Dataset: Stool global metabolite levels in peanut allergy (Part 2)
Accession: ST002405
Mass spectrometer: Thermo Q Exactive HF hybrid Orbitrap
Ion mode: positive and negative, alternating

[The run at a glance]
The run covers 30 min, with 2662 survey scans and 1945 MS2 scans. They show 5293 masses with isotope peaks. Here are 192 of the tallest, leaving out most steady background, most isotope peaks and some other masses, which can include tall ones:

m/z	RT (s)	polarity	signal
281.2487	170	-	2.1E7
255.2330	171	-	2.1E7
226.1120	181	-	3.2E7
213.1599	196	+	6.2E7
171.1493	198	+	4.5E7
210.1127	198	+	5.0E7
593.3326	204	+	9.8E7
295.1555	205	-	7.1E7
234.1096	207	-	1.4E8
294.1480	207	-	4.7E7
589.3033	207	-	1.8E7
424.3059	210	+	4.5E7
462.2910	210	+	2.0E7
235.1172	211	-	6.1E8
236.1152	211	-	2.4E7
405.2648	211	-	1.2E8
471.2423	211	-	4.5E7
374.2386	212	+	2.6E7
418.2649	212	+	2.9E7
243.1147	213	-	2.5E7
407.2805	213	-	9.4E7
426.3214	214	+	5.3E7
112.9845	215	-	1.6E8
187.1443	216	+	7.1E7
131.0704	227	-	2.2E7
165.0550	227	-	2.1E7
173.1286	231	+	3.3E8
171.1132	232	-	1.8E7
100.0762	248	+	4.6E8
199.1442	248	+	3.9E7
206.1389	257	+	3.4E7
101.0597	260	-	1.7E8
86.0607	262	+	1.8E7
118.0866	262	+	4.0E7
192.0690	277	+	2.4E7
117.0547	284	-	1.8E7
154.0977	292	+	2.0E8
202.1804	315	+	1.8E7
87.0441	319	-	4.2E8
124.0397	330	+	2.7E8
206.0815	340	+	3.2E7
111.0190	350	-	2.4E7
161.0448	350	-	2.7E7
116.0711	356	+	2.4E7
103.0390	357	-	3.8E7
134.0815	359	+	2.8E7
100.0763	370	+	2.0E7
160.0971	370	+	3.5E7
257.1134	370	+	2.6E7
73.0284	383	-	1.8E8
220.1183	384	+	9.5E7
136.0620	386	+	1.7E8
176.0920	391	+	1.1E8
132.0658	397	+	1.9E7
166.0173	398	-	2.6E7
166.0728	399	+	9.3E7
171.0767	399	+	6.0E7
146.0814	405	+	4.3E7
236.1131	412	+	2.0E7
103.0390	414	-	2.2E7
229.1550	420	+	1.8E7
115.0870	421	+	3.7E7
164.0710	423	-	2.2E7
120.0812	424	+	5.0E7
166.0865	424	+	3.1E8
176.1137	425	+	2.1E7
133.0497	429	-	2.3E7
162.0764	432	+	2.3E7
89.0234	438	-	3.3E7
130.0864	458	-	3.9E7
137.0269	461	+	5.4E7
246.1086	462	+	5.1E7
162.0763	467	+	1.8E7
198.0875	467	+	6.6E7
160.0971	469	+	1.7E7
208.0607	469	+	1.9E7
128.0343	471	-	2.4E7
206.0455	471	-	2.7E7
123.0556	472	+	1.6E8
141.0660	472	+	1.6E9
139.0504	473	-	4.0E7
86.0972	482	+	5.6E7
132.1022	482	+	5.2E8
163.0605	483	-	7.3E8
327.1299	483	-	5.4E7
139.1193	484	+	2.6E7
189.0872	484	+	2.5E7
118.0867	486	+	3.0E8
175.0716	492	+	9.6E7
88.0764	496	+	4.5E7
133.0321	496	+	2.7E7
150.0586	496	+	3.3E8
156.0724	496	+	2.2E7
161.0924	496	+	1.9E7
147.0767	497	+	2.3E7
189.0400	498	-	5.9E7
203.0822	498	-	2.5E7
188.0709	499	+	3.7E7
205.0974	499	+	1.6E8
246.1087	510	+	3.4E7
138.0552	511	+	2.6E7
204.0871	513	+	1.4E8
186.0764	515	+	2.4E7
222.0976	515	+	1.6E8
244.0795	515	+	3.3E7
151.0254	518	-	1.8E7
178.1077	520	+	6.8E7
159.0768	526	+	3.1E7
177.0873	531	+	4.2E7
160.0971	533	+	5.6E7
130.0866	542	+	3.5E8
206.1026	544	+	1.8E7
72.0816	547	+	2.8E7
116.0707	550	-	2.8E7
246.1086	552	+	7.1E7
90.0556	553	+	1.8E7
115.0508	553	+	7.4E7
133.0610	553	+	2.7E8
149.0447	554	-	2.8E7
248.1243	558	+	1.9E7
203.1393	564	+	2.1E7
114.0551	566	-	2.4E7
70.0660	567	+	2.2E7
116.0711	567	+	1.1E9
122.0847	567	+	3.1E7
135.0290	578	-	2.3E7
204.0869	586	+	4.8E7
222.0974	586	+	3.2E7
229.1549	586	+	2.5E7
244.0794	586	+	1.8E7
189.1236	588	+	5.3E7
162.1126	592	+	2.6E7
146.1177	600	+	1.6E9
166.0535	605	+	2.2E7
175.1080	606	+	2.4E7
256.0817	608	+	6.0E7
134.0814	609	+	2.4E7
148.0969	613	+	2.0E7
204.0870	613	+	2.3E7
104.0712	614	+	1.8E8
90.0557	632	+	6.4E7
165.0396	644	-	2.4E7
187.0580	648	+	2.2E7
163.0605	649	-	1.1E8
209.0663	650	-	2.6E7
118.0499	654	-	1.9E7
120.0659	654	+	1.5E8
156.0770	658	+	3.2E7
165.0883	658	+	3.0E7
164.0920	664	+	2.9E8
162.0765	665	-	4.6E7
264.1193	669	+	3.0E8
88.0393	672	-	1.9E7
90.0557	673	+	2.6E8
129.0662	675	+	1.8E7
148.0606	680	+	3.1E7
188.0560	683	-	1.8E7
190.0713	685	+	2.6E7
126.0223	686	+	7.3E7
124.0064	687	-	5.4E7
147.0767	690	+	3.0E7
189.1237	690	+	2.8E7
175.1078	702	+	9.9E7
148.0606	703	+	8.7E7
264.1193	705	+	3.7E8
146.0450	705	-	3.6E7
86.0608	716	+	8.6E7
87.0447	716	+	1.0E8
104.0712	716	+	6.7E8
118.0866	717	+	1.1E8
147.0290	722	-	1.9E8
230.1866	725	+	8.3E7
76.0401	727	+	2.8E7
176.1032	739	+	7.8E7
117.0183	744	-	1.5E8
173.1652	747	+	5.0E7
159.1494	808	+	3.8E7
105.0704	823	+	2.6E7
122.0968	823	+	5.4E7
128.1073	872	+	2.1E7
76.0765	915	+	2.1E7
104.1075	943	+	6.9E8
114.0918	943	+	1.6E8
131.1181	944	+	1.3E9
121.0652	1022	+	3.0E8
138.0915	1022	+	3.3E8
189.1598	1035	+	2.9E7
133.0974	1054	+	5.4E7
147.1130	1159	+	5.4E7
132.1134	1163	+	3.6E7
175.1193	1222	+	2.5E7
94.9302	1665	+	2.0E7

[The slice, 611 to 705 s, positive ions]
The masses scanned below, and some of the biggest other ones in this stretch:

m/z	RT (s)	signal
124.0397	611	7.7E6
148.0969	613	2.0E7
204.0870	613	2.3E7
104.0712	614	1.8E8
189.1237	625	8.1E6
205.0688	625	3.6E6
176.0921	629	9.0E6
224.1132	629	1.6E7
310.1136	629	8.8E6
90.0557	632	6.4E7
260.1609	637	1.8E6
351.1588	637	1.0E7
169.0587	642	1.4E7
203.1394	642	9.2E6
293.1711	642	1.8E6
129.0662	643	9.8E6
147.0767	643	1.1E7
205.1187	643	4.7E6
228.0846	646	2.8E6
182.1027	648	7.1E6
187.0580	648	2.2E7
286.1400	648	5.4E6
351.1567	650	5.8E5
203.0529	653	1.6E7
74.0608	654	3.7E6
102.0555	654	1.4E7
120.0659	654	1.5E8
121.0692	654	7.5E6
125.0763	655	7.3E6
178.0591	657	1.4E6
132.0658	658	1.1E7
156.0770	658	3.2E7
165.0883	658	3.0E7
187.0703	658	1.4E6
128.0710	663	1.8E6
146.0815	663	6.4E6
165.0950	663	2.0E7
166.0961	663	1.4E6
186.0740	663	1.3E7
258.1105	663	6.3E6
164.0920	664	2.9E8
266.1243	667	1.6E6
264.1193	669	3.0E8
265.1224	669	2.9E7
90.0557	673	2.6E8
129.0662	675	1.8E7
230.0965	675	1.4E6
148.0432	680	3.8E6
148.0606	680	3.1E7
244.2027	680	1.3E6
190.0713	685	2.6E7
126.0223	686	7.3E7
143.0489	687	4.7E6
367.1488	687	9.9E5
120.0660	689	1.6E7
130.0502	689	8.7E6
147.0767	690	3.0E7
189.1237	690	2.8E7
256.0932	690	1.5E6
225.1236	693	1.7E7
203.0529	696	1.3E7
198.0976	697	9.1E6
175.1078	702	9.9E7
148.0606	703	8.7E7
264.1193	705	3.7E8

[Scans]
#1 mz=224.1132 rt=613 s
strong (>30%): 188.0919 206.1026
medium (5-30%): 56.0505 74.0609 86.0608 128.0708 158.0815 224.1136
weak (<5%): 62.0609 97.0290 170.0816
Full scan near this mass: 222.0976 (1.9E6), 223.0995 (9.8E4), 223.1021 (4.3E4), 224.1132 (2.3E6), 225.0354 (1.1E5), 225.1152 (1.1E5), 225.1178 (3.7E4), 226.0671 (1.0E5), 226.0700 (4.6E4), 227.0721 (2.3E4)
C8H18NO6+; most likely C8H17NO6 as [M+H]+. No structure assigned. Class: Organooxygen compounds.
Peak formulas, by exact mass:
m/z 224.1136 C8H18NO6+ (precursor)
m/z 206.1026 C8H16NO5+
m/z 188.0919 C8H14NO4+
m/z 158.0815 C7H12NO3+
m/z 128.0708 C6H10NO2+
m/z 86.0608 C4H8NO+
m/z 74.0609 C3H8NO+
m/z 62.0609 C2H8NO+
m/z 56.0505 C3H6N+
Ranked candidates for C8H17NO6 [M+H]+:
O=CC(NCCO)C(O)C(O)C(O)CO (in silico) 12%
3-(2-hydroxyethylamino)-6-(hydroxymethyl)oxane-2,4,5-triol, OCCNC1C(O)OC(CO)C(O)C1O 7%
OCCNCC1OC(O)(CO)C(O)C1O 4%
not listed 77%

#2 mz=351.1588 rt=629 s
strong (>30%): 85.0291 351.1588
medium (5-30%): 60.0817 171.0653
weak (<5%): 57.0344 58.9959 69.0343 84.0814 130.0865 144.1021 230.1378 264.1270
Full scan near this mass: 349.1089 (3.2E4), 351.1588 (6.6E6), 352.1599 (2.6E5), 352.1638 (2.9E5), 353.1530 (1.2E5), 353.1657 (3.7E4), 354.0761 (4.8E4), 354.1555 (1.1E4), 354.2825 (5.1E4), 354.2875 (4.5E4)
Ion formula probably C14H27N2O6S+.
Peak formulas, by exact mass:
m/z 351.1588 C14H27N2O6S+ (precursor)
m/z 171.0653 C8H11O4+
m/z 144.1021 C7H14NO2+
m/z 85.0291 C4H5O2+
m/z 69.0343 C4H5O+
m/z 60.0817 C3H10N+
Ranked candidates for C14H26N2O6S [M+H]+:
CC(CC(=O)OC(CC(=O)[O-])C[N+](C)(C)C)SCC(N)C(=O)O (in silico) 12%
not listed 88%

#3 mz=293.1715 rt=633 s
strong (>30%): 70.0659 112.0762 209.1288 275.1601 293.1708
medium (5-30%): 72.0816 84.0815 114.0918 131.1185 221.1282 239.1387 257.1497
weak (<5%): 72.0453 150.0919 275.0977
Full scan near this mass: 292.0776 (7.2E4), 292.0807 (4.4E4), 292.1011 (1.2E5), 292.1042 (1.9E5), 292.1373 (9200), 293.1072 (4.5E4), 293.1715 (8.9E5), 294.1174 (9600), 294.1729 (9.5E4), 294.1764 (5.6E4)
C12H25N2O6+; most likely C12H24N2O6 as [M+H]+. No structure assigned. Class: Organooxygen compounds.
Peak formulas, by exact mass:
m/z 293.1708 C12H25N2O6+ (precursor)
m/z 275.1601 C12H23N2O5+
m/z 257.1497 C12H21N2O4+
m/z 239.1387 C12H19N2O3+
m/z 221.1282 C12H17N2O2+
m/z 209.1288 C11H17N2O2+
m/z 150.0919 C9H12NO+
m/z 131.1185 C6H15N2O+
m/z 114.0918 C6H12NO+
m/z 112.0762 C6H10NO+
m/z 84.0815 C5H10N+
m/z 72.0816 C4H10N+
m/z 70.0659 C4H8N+
Ranked candidates for C12H24N2O6 [M+H]+:
CC(=O)NCCCCNCC(=O)C(O)C(O)C(O)CO (in silico) 16%
not listed 84%

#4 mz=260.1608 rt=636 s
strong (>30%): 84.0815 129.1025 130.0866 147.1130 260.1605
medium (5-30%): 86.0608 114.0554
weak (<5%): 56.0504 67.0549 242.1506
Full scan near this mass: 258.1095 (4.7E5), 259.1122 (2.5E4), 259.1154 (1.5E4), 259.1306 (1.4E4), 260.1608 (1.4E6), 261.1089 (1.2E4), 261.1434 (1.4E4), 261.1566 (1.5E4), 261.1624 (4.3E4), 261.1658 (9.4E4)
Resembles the [M+H]+ spectrum of Alpha-Aspartyl-lysine (NCCCCC(NC(=O)C(N)CC(=O)O)C(=O)O, m/z 262.1397); the precursor differs by +CH2 -O. Ion C11H22N3O4+, neutral C11H21N3O4. The formula is firmer than the structure.
Peak formulas, by exact mass:
m/z 260.1605 C11H22N3O4+ (precursor)
m/z 242.1506 C11H20N3O3+
m/z 147.1130 C6H15N2O2+
m/z 130.0866 C6H12NO2+
m/z 129.1025 C6H13N2O+
m/z 86.0608 C4H8NO+
m/z 84.0815 C5H10N+

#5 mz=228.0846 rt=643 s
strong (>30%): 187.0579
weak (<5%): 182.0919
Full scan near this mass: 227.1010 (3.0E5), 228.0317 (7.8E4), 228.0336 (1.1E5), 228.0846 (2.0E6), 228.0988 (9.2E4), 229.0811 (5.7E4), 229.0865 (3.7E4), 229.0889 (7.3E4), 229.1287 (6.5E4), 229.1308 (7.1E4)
Ion formula C8H15NNaO5+; adduct and structure open. Another ion of the same compound would help confirm this.
Peak formulas, by exact mass:
m/z 187.0579 C6H12NaO5+

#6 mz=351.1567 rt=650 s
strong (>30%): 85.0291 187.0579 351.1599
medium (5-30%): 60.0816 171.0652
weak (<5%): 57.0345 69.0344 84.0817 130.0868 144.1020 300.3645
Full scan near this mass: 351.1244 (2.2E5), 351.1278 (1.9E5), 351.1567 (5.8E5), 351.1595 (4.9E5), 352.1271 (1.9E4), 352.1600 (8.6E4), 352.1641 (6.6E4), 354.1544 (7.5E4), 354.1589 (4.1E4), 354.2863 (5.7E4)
Ion formula probably C14H27N2O6S+. The spectrum may be mixed.
Peak formulas, by exact mass:
m/z 351.1599 C14H27N2O6S+ (precursor)
m/z 187.0579 C12H11S+
m/z 171.0652 C8H11O4+
m/z 144.1020 C7H14NO2+
m/z 130.0868 C6H12NO2+
m/z 85.0291 C4H5O2+
m/z 84.0817 C5H10N+
m/z 69.0344 C4H5O+
m/z 60.0816 C3H10N+
Ranked candidates for C14H26N2O6S [M+H]+:
CC(CC(=O)OC(CC(=O)[O-])C[N+](C)(C)C)SCC(N)C(=O)O (in silico) 12%
not listed 88%

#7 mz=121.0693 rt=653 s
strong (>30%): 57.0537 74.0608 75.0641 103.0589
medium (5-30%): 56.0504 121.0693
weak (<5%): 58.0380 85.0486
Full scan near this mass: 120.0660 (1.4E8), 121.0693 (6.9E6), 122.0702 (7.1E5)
Ion formula C4H10NO3+; adduct and structure open. What was isolated is the M+1 isotope of that ion.

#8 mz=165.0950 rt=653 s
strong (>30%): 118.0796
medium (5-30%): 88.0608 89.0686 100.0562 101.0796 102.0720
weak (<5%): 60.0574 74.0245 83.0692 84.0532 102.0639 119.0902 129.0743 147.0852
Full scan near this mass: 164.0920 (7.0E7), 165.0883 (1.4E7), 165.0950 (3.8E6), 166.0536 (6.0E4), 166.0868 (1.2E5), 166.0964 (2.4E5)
Ion formula probably C6H14NO4+. What was isolated is the M+1 isotope of that ion. The spectrum may be mixed.

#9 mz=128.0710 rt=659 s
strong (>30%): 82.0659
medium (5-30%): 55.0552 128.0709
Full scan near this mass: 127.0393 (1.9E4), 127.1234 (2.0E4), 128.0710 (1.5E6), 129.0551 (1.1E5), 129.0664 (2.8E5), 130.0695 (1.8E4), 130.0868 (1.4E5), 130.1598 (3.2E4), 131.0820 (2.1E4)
Ion formula C6H10NO2+; adduct and structure open.
Peak formulas, by exact mass:
m/z 128.0709 C6H10NO2+ (precursor)
m/z 82.0659 C5H8N+
m/z 55.0552 C4H7+
Ranked candidates for C6H9NO2 [M+H]+:
4-Methylene-proline, C=C1CNC(C(=O)O)C1 23%
2,3,4,5-tetrahydropyridine-2-carboxylic acid, O=C(O)C1CCCC=N1 12%
[(2R)-4-methylidenepyrrolidin-2-yl] formate, C=C1CNC(OC=O)C1 9%
5-methyl-2,3-dihydro-1H-pyrrole-2-carboxylic acid, CC1=CCC(C(=O)O)N1 4%
not listed 52%

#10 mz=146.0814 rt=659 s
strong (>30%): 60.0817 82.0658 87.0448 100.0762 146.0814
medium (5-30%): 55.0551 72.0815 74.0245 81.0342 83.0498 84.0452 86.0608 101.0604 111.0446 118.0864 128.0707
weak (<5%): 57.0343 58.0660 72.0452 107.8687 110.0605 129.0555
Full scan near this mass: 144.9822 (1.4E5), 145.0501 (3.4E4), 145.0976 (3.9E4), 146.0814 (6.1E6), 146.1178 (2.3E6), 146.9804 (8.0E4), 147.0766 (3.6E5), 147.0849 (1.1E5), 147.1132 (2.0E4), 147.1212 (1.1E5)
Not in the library, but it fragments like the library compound (CCC(NCCCC(=O)O)C(=O)O) offset by -44.0262 = -C2H4O. So [M+H]+ of C6H11NO3. Treat the relationship as a lead only.
Peak formulas, by exact mass:
m/z 146.0814 C6H12NO3+ (precursor)
m/z 128.0707 C6H10NO2+
m/z 110.0605 C6H8NO+
m/z 100.0762 C5H10NO+
m/z 87.0448 C4H7O2+
m/z 82.0658 C5H8N+
m/z 58.0660 C3H8N+

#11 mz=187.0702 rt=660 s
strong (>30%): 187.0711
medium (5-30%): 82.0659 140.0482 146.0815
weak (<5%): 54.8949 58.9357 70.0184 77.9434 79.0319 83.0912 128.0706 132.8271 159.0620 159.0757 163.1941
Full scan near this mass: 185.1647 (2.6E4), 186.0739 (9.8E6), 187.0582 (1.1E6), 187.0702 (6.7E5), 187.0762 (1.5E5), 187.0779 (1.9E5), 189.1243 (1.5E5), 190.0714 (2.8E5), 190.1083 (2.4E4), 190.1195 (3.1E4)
Fragments with one fitting formula: 82.0659 C5H8N+. No confident formula. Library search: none. The spectrum may be mixed.

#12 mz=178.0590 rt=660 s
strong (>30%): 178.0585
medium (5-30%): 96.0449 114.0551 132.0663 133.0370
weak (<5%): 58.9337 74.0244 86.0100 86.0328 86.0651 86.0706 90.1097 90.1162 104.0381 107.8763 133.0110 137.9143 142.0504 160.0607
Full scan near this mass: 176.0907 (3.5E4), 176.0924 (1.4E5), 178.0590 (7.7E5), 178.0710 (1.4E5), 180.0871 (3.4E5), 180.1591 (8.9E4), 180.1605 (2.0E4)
Ion formula probably C6H9N3NaO2+. Another ion of the same compound would help confirm this.

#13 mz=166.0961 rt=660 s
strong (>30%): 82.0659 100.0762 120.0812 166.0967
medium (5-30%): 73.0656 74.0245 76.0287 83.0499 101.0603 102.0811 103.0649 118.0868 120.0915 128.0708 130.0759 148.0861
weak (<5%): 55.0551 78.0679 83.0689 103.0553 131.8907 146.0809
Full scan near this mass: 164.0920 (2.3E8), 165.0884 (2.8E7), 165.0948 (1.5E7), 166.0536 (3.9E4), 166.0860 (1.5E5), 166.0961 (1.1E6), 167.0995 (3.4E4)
Mass differences fit H2O to 148.0861, 2 H2O to 130.0759, CH2O2 to 120.0915, CH2O2 + H2O to 102.0811. Fragments with one fitting formula: 120.0812 C8H10N+, 118.0868 C5H12NO2+, 101.0603 C5H9O2+, 100.0762 C5H10NO+, 83.0499 C5H7O+, 82.0659 C5H8N+, 73.0656 C4H9O+, 55.0551 C4H7+. Commonly read as 120.0812 (phenylalanine immonium), though other structures fit. No confident formula. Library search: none.

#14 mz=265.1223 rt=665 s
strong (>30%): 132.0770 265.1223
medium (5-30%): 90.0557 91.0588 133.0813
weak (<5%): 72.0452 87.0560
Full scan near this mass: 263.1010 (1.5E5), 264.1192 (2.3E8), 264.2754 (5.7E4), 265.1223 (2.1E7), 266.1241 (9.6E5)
[M+H]+ of C9H17N3O6; best candidate, uncertain: Creatine riboside, CN(CC(=O)O)C(N)=NC1OC(CO)C(O)C1O. What was isolated is the M+1 isotope of that ion.

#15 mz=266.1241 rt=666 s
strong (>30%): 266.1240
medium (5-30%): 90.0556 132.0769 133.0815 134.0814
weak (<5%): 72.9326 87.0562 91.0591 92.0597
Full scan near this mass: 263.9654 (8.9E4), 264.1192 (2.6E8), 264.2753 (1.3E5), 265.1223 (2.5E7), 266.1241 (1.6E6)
Ion formula probably C10H20NO7+. Another ion of the same compound would help confirm this.

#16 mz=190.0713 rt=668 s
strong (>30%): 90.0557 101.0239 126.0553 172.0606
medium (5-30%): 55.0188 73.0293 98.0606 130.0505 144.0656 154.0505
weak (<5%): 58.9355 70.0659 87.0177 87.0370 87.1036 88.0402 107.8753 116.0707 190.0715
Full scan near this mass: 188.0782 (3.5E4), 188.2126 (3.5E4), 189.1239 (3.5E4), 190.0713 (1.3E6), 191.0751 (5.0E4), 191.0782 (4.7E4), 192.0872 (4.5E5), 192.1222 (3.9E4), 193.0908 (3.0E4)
[M+H]+ of C7H11NO5; best candidate, uncertain: 4-(1-carboxyethylamino)-4-oxobutanoic acid, CC(NC(=O)CCC(=O)O)C(=O)O. Class: Carboxylic acids and derivatives.
Peak formulas, by exact mass:
m/z 190.0715 C7H12NO5+ (precursor)
m/z 172.0606 C7H10NO4+
m/z 154.0505 C7H8NO3+
m/z 144.0656 C6H10NO3+
m/z 130.0505 C5H8NO3+
m/z 126.0553 C6H8NO2+
m/z 101.0239 C4H5O3+
m/z 98.0606 C5H8NO+
m/z 90.0557 C3H8NO2+
m/z 73.0293 C3H5O2+
m/z 55.0188 C3H3O+
Ranked candidates for C7H11NO5 [M+H]+:
4-(1-carboxyethylamino)-4-oxobutanoic acid, CC(NC(=O)CCC(=O)O)C(=O)O 66%
not listed 34%

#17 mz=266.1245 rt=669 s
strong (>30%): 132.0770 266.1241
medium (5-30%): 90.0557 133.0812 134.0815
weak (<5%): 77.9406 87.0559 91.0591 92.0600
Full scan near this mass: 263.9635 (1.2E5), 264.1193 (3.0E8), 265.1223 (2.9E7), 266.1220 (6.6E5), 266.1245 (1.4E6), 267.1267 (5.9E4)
Ion formula probably C9H18N3O6+. What was isolated is the M+2 isotope of that ion.

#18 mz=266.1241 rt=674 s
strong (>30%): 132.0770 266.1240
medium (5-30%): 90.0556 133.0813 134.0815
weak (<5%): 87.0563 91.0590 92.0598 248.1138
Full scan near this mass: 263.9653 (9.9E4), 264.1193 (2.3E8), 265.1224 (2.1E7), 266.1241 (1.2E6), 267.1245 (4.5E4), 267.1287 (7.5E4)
Ion formula probably C10H20NO7+. Another ion of the same compound would help confirm this.

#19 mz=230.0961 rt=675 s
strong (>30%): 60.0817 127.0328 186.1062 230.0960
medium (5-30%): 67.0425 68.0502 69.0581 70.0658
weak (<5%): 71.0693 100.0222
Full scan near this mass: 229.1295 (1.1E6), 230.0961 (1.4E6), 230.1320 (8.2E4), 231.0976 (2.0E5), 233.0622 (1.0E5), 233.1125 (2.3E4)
[M+H]+, C9H15N3O2S, S=c1[nH]cc(CC(C(=O)[O-])[N+](C)(C)C)[nH]1, Ergothioneine [level 2]. Class: Organic acids and derivatives > Carboxylic acids and derivatives.
Peak formulas, by exact mass:
m/z 230.0960 C9H16N3O2S+ (precursor)
m/z 186.1062 C8H16N3S+
m/z 127.0328 C5H7N2S+
m/z 100.0222 C4H6NS+
m/z 68.0502 C4H6N+
m/z 60.0817 C3H10N+ protonated trimethylamine

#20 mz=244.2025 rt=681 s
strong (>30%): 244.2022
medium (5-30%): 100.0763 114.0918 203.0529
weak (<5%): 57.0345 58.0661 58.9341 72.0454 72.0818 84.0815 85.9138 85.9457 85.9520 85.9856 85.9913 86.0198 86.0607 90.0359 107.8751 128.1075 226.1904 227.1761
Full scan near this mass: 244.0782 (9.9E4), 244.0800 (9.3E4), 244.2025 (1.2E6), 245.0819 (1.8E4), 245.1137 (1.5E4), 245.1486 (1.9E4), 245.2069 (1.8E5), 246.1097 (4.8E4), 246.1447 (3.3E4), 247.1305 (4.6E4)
Ion formula C12H26N3O2+; adduct and structure open. Class: Carboxylic acids and derivatives.
Peak formulas, by exact mass:
m/z 244.2022 C12H26N3O2+ (precursor)
m/z 128.1075 C7H14NO+
m/z 114.0918 C6H12NO+
m/z 100.0763 C5H10NO+
m/z 86.0607 C4H8NO+
m/z 84.0815 C5H10N+
m/z 72.0818 C4H10N+
m/z 58.0661 C3H8N+

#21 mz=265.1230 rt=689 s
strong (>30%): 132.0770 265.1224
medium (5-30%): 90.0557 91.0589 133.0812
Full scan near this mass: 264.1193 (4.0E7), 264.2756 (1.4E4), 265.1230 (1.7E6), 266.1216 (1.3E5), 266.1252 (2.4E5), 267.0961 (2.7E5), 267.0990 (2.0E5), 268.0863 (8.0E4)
Mass differences fit C5H8O4 to 133.0812. Fragments with one fitting formula: 90.0557 C3H8NO2+. No confident formula. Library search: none.

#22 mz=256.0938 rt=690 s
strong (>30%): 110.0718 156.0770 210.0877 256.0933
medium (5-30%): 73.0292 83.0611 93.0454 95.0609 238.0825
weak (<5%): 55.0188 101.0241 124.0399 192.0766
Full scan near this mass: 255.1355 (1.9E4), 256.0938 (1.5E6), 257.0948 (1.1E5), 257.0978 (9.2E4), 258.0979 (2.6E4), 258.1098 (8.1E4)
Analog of N-Acetylhistidine (CC(=O)NC(Cc1cnc[nH]1)C(=O)O); mass difference +58.0055, +C2H2O2. Formula C10H13N3O5, [M+H]+.
Peak formulas, by exact mass:
m/z 256.0933 C10H14N3O5+ (precursor)
m/z 238.0825 C10H12N3O4+
m/z 210.0877 C9H12N3O3+
m/z 192.0766 C9H10N3O2+
m/z 156.0770 C6H10N3O2+
m/z 110.0718 C5H8N3+
m/z 101.0241 C4H5O3+
m/z 95.0609 C5H7N2+
m/z 93.0454 C5H5N2+
m/z 83.0611 C4H7N2+

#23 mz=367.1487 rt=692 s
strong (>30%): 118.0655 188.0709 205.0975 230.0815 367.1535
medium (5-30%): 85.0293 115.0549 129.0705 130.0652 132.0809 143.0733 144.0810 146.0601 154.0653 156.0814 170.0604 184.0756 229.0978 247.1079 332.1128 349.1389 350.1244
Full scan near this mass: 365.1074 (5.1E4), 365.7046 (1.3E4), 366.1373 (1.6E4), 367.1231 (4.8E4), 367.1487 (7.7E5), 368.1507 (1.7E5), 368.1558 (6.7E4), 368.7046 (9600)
Mass differences fit H2O to 349.1389, H2O + NH3 to 332.1128. Tentative formulas, best first: C17H23N2O7+, score 0.54; C15H24N2NaO7+, score 0.27. The first would be C17H22N2O7 as [M+H]+. Under C17H23N2O7+: peaks explained: 350.1244 C17H20NO7+, 349.1389 C17H21N2O6+, 332.1128 C17H18NO6+, 247.1079 C13H15N2O3+, 230.0815 C13H12NO3+, 229.0978 C13H13N2O2+, 205.0975 C11H13N2O2+, 188.0709 C11H10NO2+, 184.0756 C12H10NO+, 170.0604 C11H8NO+, 156.0814 C11H10N+, 154.0653 C11H8N+, 146.0601 C9H8NO+, 144.0810 C10H10N+, 132.0809 C9H10N+, 130.0652 C9H8N+, 129.0705 C10H9+, 118.0655 C8H8N+, 115.0549 C9H7+, 85.0293 C4H5O2+. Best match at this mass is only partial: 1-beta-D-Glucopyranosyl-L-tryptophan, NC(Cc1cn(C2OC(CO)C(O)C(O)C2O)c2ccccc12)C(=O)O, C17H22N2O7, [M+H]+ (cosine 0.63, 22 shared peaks).

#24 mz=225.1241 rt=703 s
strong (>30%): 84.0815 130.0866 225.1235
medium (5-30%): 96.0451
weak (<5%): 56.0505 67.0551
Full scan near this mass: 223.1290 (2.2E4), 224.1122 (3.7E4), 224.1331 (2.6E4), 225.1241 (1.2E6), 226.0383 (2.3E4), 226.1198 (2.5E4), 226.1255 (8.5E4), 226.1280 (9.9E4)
Ion formula C11H17N2O3+; adduct and structure open. Class: Carboxylic acids and derivatives.
Peak formulas, by exact mass:
m/z 225.1235 C11H17N2O3+ (precursor)
m/z 130.0866 C6H12NO2+
m/z 96.0451 C5H6NO+
m/z 84.0815 C5H10N+
m/z 67.0551 C5H7+
m/z 56.0505 C3H6N+

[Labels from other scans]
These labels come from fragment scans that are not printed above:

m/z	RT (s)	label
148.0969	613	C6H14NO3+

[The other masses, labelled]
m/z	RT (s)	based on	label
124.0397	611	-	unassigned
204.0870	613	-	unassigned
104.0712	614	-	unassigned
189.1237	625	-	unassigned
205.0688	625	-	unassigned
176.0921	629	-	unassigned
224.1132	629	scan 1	probably C8H17NO6 [M+H]+
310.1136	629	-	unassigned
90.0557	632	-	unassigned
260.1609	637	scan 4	probably C11H21N3O4 [M+H]+
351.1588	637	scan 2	tentatively C14H27N2O6S+
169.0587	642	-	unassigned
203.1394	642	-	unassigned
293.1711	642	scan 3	probably C12H24N2O6 [M+H]+
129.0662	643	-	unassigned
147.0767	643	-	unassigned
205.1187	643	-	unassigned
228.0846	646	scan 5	probably C8H15NNaO5+
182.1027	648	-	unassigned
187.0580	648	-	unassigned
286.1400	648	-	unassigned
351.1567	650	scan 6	tentatively C14H27N2O6S+ (the spectrum may be mixed)
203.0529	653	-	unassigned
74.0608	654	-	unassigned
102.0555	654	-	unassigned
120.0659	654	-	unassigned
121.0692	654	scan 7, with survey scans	probably an isotope peak of 120.0659
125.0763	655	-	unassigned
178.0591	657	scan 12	tentatively C6H9N3NaO2+
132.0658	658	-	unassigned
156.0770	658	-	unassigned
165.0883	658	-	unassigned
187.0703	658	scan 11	unassigned
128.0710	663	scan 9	C6H10NO2+
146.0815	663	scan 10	probably C6H11NO3 [M+H]+
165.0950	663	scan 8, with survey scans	probably an isotope peak of 164.0920
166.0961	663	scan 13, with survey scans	probably an isotope peak of 164.0920
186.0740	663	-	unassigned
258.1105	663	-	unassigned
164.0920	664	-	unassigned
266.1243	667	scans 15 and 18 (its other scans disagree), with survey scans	probably an isotope peak of 264.1193, and not the ion that its scan alone suggests
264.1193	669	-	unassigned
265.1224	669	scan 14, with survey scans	probably an isotope peak of 264.1193
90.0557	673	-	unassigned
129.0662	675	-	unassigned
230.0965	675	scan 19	putatively Ergothioneine, C9H15N3O2S [M+H]+
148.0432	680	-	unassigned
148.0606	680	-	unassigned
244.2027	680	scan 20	C12H26N3O2+
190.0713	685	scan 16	tentatively 4-(1-carboxyethylamino)-4-oxobutanoic acid, C7H11NO5 [M+H]+
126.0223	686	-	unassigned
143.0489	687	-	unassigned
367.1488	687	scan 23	unassigned
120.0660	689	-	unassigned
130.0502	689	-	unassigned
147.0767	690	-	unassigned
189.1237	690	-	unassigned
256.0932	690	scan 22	probably C10H13N3O5 [M+H]+
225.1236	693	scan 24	C11H17N2O3+
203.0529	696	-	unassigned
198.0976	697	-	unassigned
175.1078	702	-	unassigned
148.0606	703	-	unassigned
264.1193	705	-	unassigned